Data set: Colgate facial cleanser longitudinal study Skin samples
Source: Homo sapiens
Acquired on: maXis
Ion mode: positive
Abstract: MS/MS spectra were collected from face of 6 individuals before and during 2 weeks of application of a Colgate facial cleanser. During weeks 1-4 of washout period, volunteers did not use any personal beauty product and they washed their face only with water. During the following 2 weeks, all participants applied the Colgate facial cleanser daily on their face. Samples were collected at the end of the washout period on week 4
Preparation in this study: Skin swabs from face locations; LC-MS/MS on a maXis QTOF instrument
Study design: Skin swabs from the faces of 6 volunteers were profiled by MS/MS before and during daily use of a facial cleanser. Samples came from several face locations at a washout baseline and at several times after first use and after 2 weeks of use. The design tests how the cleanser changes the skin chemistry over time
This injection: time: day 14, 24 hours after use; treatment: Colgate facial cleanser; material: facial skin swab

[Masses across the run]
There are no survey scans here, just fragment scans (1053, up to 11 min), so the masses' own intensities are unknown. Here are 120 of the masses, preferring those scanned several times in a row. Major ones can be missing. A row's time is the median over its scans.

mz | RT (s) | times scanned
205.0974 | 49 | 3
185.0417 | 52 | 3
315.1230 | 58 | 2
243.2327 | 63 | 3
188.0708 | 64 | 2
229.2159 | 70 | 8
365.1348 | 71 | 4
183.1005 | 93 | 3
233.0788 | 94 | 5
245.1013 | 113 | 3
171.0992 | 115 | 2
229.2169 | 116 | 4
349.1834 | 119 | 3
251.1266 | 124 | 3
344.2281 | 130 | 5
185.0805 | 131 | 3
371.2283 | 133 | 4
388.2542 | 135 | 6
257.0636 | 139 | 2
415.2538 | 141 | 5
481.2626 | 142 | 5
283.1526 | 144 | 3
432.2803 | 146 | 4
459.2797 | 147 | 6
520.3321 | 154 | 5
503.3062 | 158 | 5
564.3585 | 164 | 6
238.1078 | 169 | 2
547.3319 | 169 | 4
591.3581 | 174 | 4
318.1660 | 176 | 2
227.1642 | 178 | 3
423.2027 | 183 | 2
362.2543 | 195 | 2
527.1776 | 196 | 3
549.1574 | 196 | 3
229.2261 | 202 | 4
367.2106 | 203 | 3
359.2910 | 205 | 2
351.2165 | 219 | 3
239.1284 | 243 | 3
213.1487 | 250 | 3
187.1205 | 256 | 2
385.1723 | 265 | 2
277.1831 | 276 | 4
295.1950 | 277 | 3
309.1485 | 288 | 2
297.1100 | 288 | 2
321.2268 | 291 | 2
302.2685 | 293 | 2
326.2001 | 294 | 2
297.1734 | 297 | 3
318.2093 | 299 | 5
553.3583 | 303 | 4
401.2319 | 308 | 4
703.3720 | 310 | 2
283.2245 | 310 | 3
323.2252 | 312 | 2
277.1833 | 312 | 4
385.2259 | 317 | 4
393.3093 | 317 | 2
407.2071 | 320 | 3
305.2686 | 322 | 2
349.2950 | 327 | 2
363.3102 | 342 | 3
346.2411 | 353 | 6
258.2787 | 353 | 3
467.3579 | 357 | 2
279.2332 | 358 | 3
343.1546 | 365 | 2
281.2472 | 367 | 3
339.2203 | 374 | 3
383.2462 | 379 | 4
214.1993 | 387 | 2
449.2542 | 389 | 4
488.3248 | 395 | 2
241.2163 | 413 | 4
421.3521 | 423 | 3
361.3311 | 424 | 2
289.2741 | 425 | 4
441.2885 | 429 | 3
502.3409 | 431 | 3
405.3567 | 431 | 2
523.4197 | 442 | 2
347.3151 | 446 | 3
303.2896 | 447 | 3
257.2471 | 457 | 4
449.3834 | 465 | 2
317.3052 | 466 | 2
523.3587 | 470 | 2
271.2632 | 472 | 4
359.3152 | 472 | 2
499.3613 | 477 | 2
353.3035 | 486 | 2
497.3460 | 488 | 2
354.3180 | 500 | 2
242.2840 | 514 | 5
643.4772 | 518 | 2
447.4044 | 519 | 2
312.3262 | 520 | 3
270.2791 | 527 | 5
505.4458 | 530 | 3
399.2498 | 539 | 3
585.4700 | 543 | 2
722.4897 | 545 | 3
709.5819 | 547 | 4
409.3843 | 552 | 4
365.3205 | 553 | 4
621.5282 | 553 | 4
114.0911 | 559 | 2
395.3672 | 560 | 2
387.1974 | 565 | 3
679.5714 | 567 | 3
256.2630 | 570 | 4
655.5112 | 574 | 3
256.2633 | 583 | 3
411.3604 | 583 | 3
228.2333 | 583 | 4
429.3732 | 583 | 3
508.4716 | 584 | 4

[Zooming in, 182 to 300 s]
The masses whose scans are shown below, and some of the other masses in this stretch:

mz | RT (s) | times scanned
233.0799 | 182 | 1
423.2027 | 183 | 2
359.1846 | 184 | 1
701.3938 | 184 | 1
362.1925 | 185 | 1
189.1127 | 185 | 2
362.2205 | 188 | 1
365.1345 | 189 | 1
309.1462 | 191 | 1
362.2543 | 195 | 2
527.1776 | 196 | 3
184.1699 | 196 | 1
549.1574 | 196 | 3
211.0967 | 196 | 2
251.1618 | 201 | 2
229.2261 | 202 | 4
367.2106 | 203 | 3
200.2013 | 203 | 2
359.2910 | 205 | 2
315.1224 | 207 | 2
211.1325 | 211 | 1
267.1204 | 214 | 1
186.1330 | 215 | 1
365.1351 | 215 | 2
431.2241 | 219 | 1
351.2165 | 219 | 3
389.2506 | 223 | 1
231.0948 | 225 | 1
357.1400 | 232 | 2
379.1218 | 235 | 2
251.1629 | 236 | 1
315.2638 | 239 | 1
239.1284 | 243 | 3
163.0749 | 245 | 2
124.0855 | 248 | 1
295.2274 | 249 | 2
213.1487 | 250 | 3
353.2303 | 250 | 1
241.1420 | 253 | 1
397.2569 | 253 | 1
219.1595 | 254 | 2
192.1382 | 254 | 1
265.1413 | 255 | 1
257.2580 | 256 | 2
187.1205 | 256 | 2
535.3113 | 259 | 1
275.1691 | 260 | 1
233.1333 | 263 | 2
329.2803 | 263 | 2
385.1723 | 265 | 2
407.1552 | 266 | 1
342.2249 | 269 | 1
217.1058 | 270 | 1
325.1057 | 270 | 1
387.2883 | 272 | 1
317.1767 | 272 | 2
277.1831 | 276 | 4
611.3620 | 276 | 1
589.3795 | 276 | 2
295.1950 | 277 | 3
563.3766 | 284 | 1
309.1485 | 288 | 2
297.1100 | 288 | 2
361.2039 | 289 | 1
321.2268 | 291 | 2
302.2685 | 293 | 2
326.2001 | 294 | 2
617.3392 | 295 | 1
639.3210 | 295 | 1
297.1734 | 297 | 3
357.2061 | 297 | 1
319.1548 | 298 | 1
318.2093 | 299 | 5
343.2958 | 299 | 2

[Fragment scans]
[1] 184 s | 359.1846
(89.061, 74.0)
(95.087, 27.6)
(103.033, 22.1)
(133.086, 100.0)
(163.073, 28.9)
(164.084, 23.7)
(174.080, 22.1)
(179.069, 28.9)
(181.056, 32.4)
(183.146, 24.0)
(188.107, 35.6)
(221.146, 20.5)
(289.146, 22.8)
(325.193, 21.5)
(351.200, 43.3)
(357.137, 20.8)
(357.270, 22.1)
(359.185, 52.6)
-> Ion formula probably C21H27O5+. Much of the strong signal is not assigned to this ion.

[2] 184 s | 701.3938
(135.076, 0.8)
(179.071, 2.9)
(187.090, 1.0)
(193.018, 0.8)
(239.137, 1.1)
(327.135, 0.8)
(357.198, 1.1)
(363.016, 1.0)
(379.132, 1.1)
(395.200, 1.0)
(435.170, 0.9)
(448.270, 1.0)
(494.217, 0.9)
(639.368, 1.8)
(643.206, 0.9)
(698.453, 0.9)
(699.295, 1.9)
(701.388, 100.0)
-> Ion formula probably C30H62NaO16+. Another ion of the same compound would help confirm this.

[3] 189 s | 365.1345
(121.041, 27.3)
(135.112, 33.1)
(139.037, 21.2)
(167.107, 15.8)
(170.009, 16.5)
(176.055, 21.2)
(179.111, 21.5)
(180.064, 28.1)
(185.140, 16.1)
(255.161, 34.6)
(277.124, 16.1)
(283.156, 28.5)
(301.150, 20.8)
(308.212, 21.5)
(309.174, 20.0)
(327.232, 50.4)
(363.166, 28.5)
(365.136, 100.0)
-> Low-mass fragments fit 170.009 C6H4NO5+, 135.112 C5H15N2O2+.

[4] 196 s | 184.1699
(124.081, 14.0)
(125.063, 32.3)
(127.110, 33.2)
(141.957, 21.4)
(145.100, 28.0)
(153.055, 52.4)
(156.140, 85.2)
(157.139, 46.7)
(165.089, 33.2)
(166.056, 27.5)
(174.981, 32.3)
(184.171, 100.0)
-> Composition C11H22NO+; not identified further. A better scan would help confirm this. Much of the strong signal is not assigned to this ion.

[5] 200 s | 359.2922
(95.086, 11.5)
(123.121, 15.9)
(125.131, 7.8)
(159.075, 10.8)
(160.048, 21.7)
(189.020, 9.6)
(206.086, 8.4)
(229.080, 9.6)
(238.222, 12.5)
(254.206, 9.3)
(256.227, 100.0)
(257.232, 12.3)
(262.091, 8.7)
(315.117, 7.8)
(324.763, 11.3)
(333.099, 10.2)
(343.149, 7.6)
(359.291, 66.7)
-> Low-mass fragments fit 125.131 C9H17+, 95.086 C7H11+.

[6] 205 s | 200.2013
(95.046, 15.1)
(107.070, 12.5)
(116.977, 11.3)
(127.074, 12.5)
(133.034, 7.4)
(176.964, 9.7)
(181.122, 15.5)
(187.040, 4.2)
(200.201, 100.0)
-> Composition C12H26NO+; not identified further. A better scan would help confirm this.

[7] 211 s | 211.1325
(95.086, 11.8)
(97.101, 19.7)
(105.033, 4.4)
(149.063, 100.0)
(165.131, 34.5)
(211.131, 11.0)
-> Likely formula C12H18O3 ([M+H]+, ion C12H19O3+). Much of the strong signal is not assigned to this ion.

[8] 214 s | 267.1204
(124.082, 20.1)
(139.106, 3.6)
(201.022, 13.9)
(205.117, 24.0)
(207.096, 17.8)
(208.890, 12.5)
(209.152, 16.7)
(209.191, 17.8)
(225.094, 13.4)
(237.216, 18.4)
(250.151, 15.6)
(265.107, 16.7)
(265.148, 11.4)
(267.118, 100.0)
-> Composition C12H20NaO5+; not identified further. Another ion of the same compound would help confirm this.

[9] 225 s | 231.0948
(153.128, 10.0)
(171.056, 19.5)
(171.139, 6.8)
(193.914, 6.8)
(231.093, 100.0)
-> Ion formula probably C13H15N2S+. A better scan would help confirm this.

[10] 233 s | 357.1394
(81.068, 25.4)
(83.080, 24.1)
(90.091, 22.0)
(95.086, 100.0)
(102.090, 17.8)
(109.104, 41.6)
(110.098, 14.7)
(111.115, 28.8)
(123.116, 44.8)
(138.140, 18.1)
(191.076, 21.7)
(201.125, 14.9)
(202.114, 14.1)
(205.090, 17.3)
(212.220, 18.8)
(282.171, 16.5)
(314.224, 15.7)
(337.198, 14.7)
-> Low-mass fragments fit 111.115 C8H15+, 95.086 C7H11+, 90.091 C4H12NO+.

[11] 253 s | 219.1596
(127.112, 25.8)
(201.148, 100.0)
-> Likely the lipid MG 8:0 (C11H22O4, [M+H]+).
Annotated peaks: 127.112 = C8H15O+ loss of C3H8O3; 201.148 = C11H21O3+ loss of H2O

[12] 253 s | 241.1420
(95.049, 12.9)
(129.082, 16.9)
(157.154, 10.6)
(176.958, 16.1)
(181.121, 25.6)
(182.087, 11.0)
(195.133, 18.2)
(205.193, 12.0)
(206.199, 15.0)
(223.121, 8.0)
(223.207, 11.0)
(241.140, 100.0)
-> Comes out with scan 11, and the two masses fit one molecule, C11H22O4, as [M+H]+ there and [M+Na]+ here. So this ion is probably C11H22NaO4+.

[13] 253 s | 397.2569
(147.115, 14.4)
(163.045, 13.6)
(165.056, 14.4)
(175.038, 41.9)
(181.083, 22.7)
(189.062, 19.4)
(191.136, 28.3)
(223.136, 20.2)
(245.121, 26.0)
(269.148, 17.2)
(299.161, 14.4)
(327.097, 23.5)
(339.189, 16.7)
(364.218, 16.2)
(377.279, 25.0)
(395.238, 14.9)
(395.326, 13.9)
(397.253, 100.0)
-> Ion formula probably C20H38NaO6+. Another ion of the same compound would help confirm this.

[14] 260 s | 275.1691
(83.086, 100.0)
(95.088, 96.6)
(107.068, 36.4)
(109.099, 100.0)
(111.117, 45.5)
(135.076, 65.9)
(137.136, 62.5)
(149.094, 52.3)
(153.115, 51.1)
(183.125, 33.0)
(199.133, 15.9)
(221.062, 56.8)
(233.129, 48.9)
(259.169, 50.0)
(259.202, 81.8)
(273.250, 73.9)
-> Low-mass fragments fit 111.117 C8H15+, 83.086 C6H11+.

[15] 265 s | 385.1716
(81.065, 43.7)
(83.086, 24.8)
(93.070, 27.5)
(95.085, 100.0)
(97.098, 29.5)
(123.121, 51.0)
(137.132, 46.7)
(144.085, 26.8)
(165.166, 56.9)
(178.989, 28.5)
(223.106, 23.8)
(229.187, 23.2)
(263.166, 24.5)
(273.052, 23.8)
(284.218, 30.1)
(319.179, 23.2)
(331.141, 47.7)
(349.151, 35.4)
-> Mass differences fit 2 H2O to 349.151, 3 H2O to 331.141. Low-mass fragments fit 137.132 C10H17+, 93.070 C7H9+, 83.086 C6H11+.

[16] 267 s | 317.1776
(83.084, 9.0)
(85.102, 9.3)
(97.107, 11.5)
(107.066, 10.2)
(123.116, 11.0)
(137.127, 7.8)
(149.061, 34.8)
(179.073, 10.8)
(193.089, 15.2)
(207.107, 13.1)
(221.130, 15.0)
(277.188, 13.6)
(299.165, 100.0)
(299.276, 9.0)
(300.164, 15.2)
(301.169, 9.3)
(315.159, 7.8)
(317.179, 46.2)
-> Low-mass fragments fit 85.102 C6H13+, 83.084 C6H11+.

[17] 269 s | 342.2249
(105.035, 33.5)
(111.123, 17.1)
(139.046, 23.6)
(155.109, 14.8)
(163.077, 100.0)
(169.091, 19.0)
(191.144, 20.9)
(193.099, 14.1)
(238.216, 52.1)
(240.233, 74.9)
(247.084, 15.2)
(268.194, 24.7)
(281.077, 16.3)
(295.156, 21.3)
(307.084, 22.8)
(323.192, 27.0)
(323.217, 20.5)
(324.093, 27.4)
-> Ion formula probably C18H32NO5+. A better scan would help confirm this. Much of the strong signal is not assigned to this ion.

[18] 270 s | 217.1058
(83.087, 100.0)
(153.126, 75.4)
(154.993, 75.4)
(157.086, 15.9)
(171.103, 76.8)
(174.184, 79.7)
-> Mass differences fit C2H4O2 to 157.086.

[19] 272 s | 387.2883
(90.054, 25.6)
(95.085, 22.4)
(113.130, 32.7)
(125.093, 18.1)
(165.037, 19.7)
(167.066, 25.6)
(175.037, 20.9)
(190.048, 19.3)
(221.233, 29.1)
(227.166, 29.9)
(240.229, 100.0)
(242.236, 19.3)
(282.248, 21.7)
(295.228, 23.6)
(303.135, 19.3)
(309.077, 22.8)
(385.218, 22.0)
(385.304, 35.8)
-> Low-mass fragments fit 95.085 C7H11+, 90.054 C3H8NO2+.

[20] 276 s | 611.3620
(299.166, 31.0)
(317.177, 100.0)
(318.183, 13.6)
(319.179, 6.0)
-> Ion formula probably C28H60NaO8S2+.

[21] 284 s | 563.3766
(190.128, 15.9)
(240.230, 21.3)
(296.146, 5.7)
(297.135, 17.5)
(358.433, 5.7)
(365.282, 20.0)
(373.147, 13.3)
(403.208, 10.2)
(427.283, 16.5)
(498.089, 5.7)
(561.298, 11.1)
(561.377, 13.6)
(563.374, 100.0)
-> Ion formula probably C27H56NaO10+. Another ion of the same compound would help confirm this. Much of the strong signal is not assigned to this ion.

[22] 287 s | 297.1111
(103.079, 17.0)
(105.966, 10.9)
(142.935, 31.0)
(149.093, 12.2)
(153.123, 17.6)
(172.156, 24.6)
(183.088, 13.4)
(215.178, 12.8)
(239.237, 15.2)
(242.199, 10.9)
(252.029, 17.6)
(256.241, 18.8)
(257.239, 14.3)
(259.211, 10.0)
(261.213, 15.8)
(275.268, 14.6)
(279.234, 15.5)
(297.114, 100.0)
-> Ion formula probably C18H17O4+. Another ion of the same compound would help confirm this. Much of the strong signal is not assigned to this ion.

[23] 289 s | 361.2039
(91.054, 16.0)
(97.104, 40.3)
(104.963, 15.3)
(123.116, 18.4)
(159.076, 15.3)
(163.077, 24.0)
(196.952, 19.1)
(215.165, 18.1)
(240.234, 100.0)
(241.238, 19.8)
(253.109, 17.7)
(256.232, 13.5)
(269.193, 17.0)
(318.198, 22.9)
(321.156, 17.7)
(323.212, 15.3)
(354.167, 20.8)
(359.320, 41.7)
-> Mass differences fit HNCO to 318.198. Low-mass fragments fit 91.054 C7H7+. Possible markers: 91.054 (benzyl or tropylium).

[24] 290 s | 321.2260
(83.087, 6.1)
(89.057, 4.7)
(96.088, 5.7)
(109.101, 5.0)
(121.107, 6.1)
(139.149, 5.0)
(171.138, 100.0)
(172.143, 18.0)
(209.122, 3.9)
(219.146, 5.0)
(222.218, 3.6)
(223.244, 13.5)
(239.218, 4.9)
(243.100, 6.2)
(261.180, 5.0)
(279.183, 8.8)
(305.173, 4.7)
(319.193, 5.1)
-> Likely 2-[2-[2-(2-hydroxyethoxy)ethoxy]ethoxy]ethyl octanoate, CCCCCCCC(=O)OCCOCCOCCOCCO (C16H32O6, [M+H]+). Likely class: Fatty Acyls. A better scan would help confirm this.
Annotated peaks: 83.087 = C6H11+; 109.101 = C8H13+; 139.149 = C10H19+; 171.138 = C10H19O2+ (*CCOC(=O)CCCCCCC)
Candidates for C16H32O6 [M+H]+, with the chance of each: 2-[2-[2-(2-hydroxyethoxy)ethoxy]ethoxy]ethyl octanoate, CCCCCCCC(=O)OCCOCCOCCOCCO (0.74); none of these (0.26)

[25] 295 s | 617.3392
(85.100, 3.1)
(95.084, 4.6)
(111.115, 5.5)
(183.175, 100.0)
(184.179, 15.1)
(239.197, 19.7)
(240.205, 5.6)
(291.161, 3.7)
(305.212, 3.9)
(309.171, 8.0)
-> Ion formula probably C28H57O10S2+. Another ion of the same compound would help confirm this.
Annotated peaks: 183.175 = C12H23O+

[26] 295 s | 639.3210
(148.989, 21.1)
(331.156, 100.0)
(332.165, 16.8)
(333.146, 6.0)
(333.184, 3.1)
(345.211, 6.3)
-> Composition C28H56NaO10S2+; not identified further. A better scan would help confirm this.
Annotated peaks: 148.989 = C4H5O4S+; 345.211 = C18H33O4S+

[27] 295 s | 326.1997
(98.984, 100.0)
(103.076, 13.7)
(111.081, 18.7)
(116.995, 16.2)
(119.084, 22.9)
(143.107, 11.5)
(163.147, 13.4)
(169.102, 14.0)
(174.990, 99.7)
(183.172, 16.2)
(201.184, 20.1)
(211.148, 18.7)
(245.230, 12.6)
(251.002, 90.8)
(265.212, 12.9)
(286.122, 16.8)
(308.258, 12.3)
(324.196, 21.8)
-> Ion formula probably C14H32NO5S+. Another ion of the same compound would help confirm this. Much of the strong signal is not assigned to this ion.

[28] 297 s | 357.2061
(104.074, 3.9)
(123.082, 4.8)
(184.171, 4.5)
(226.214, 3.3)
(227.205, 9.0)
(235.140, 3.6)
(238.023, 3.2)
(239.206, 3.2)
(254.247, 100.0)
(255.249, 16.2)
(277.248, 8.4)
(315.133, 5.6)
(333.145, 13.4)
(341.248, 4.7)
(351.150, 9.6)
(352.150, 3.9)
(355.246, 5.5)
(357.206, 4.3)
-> Ion formula probably C20H30NaO4+. Another ion of the same compound would help confirm this. Much of the strong signal is not assigned to this ion.

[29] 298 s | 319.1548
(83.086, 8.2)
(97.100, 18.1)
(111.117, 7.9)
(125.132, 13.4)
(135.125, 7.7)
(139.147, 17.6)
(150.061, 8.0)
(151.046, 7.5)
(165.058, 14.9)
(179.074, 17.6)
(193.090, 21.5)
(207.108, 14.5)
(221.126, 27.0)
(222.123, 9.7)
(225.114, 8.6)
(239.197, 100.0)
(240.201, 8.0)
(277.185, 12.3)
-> Mass differences fit SO3 to 239.197. Low-mass fragments fit 139.147 C10H19+, 125.132 C9H17+, 111.117 C8H15+, 97.100 C7H13+, 83.086 C6H11+.

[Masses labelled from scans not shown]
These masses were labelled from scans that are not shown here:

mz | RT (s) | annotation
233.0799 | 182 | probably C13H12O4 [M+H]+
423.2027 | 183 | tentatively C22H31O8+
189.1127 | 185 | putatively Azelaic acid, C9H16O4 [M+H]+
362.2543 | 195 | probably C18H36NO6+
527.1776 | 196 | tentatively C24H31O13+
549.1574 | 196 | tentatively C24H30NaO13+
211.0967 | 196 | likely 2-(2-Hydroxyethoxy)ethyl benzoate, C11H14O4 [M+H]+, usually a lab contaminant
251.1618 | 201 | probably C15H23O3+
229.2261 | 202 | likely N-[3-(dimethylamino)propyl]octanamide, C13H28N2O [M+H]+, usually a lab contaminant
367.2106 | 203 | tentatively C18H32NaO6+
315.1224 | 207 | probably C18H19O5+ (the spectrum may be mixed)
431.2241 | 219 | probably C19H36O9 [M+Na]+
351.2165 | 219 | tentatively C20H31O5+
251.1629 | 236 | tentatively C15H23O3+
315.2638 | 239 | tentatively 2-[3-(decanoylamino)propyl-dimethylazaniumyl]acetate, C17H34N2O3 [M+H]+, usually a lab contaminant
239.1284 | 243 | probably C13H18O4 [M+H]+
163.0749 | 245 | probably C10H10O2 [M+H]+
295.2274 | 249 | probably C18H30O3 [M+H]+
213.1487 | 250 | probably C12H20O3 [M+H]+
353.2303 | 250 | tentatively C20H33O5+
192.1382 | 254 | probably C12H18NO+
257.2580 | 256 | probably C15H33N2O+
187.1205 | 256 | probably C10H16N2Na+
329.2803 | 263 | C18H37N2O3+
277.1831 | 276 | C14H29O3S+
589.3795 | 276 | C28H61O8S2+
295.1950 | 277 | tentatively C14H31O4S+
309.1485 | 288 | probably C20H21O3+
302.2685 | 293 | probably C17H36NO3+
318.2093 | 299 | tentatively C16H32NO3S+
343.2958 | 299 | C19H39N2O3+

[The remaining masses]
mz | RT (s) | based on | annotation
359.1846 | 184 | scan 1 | tentatively C21H27O5+ (the spectrum may be mixed)
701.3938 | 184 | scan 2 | tentatively C30H62NaO16+
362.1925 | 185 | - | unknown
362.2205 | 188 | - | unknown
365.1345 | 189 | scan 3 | unknown
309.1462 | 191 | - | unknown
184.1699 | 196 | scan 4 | probably C11H22NO+ (the spectrum may be mixed)
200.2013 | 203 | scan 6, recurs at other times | probably C12H26NO+ (perhaps background, or a peak's tail)
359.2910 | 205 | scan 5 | unknown
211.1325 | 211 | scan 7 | probably C12H18O3 [M+H]+ (the spectrum may be mixed)
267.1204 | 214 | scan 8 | probably C12H20NaO5+
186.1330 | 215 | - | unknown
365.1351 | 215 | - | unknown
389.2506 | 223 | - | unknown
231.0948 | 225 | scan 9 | tentatively C13H15N2S+
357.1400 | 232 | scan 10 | unknown
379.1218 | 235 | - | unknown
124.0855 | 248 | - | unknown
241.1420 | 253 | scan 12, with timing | probably [M+Na]+ of the molecule that gives 219.1595 (likely MG 8:0)
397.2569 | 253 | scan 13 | tentatively C20H38NaO6+
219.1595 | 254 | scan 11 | likely MG 8:0, C11H22O4 [M+H]+
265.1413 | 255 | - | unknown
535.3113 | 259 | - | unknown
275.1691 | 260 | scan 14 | unknown
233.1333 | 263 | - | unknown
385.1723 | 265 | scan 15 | unknown
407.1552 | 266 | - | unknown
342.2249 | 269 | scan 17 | tentatively C18H32NO5+ (the spectrum may be mixed)
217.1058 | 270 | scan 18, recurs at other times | unknown (perhaps background, or a peak's tail)
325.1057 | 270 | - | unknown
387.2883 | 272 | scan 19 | unknown
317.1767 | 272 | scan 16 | unknown
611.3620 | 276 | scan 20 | tentatively C28H60NaO8S2+
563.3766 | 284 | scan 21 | tentatively C27H56NaO10+ (the spectrum may be mixed)
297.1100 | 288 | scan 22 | tentatively C18H17O4+ (the spectrum may be mixed)
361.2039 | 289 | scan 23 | unknown
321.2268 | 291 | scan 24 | likely 2-[2-[2-(2-hydroxyethoxy)ethoxy]ethoxy]ethyl octanoate, C16H32O6 [M+H]+, usually a lab contaminant
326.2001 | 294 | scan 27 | tentatively C14H32NO5S+ (the spectrum may be mixed)
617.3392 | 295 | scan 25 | tentatively C28H57O10S2+
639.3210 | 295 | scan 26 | probably C28H56NaO10S2+
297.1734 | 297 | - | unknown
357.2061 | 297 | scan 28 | tentatively C20H30NaO4+ (the spectrum may be mixed)
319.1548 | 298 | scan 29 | unknown

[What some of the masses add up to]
- At 254 s, 2 masses probably come from one molecule, likely MG 8:0 (C11H22O4): 219.1595 [M+H]+ and 241.1420 [M+Na]+.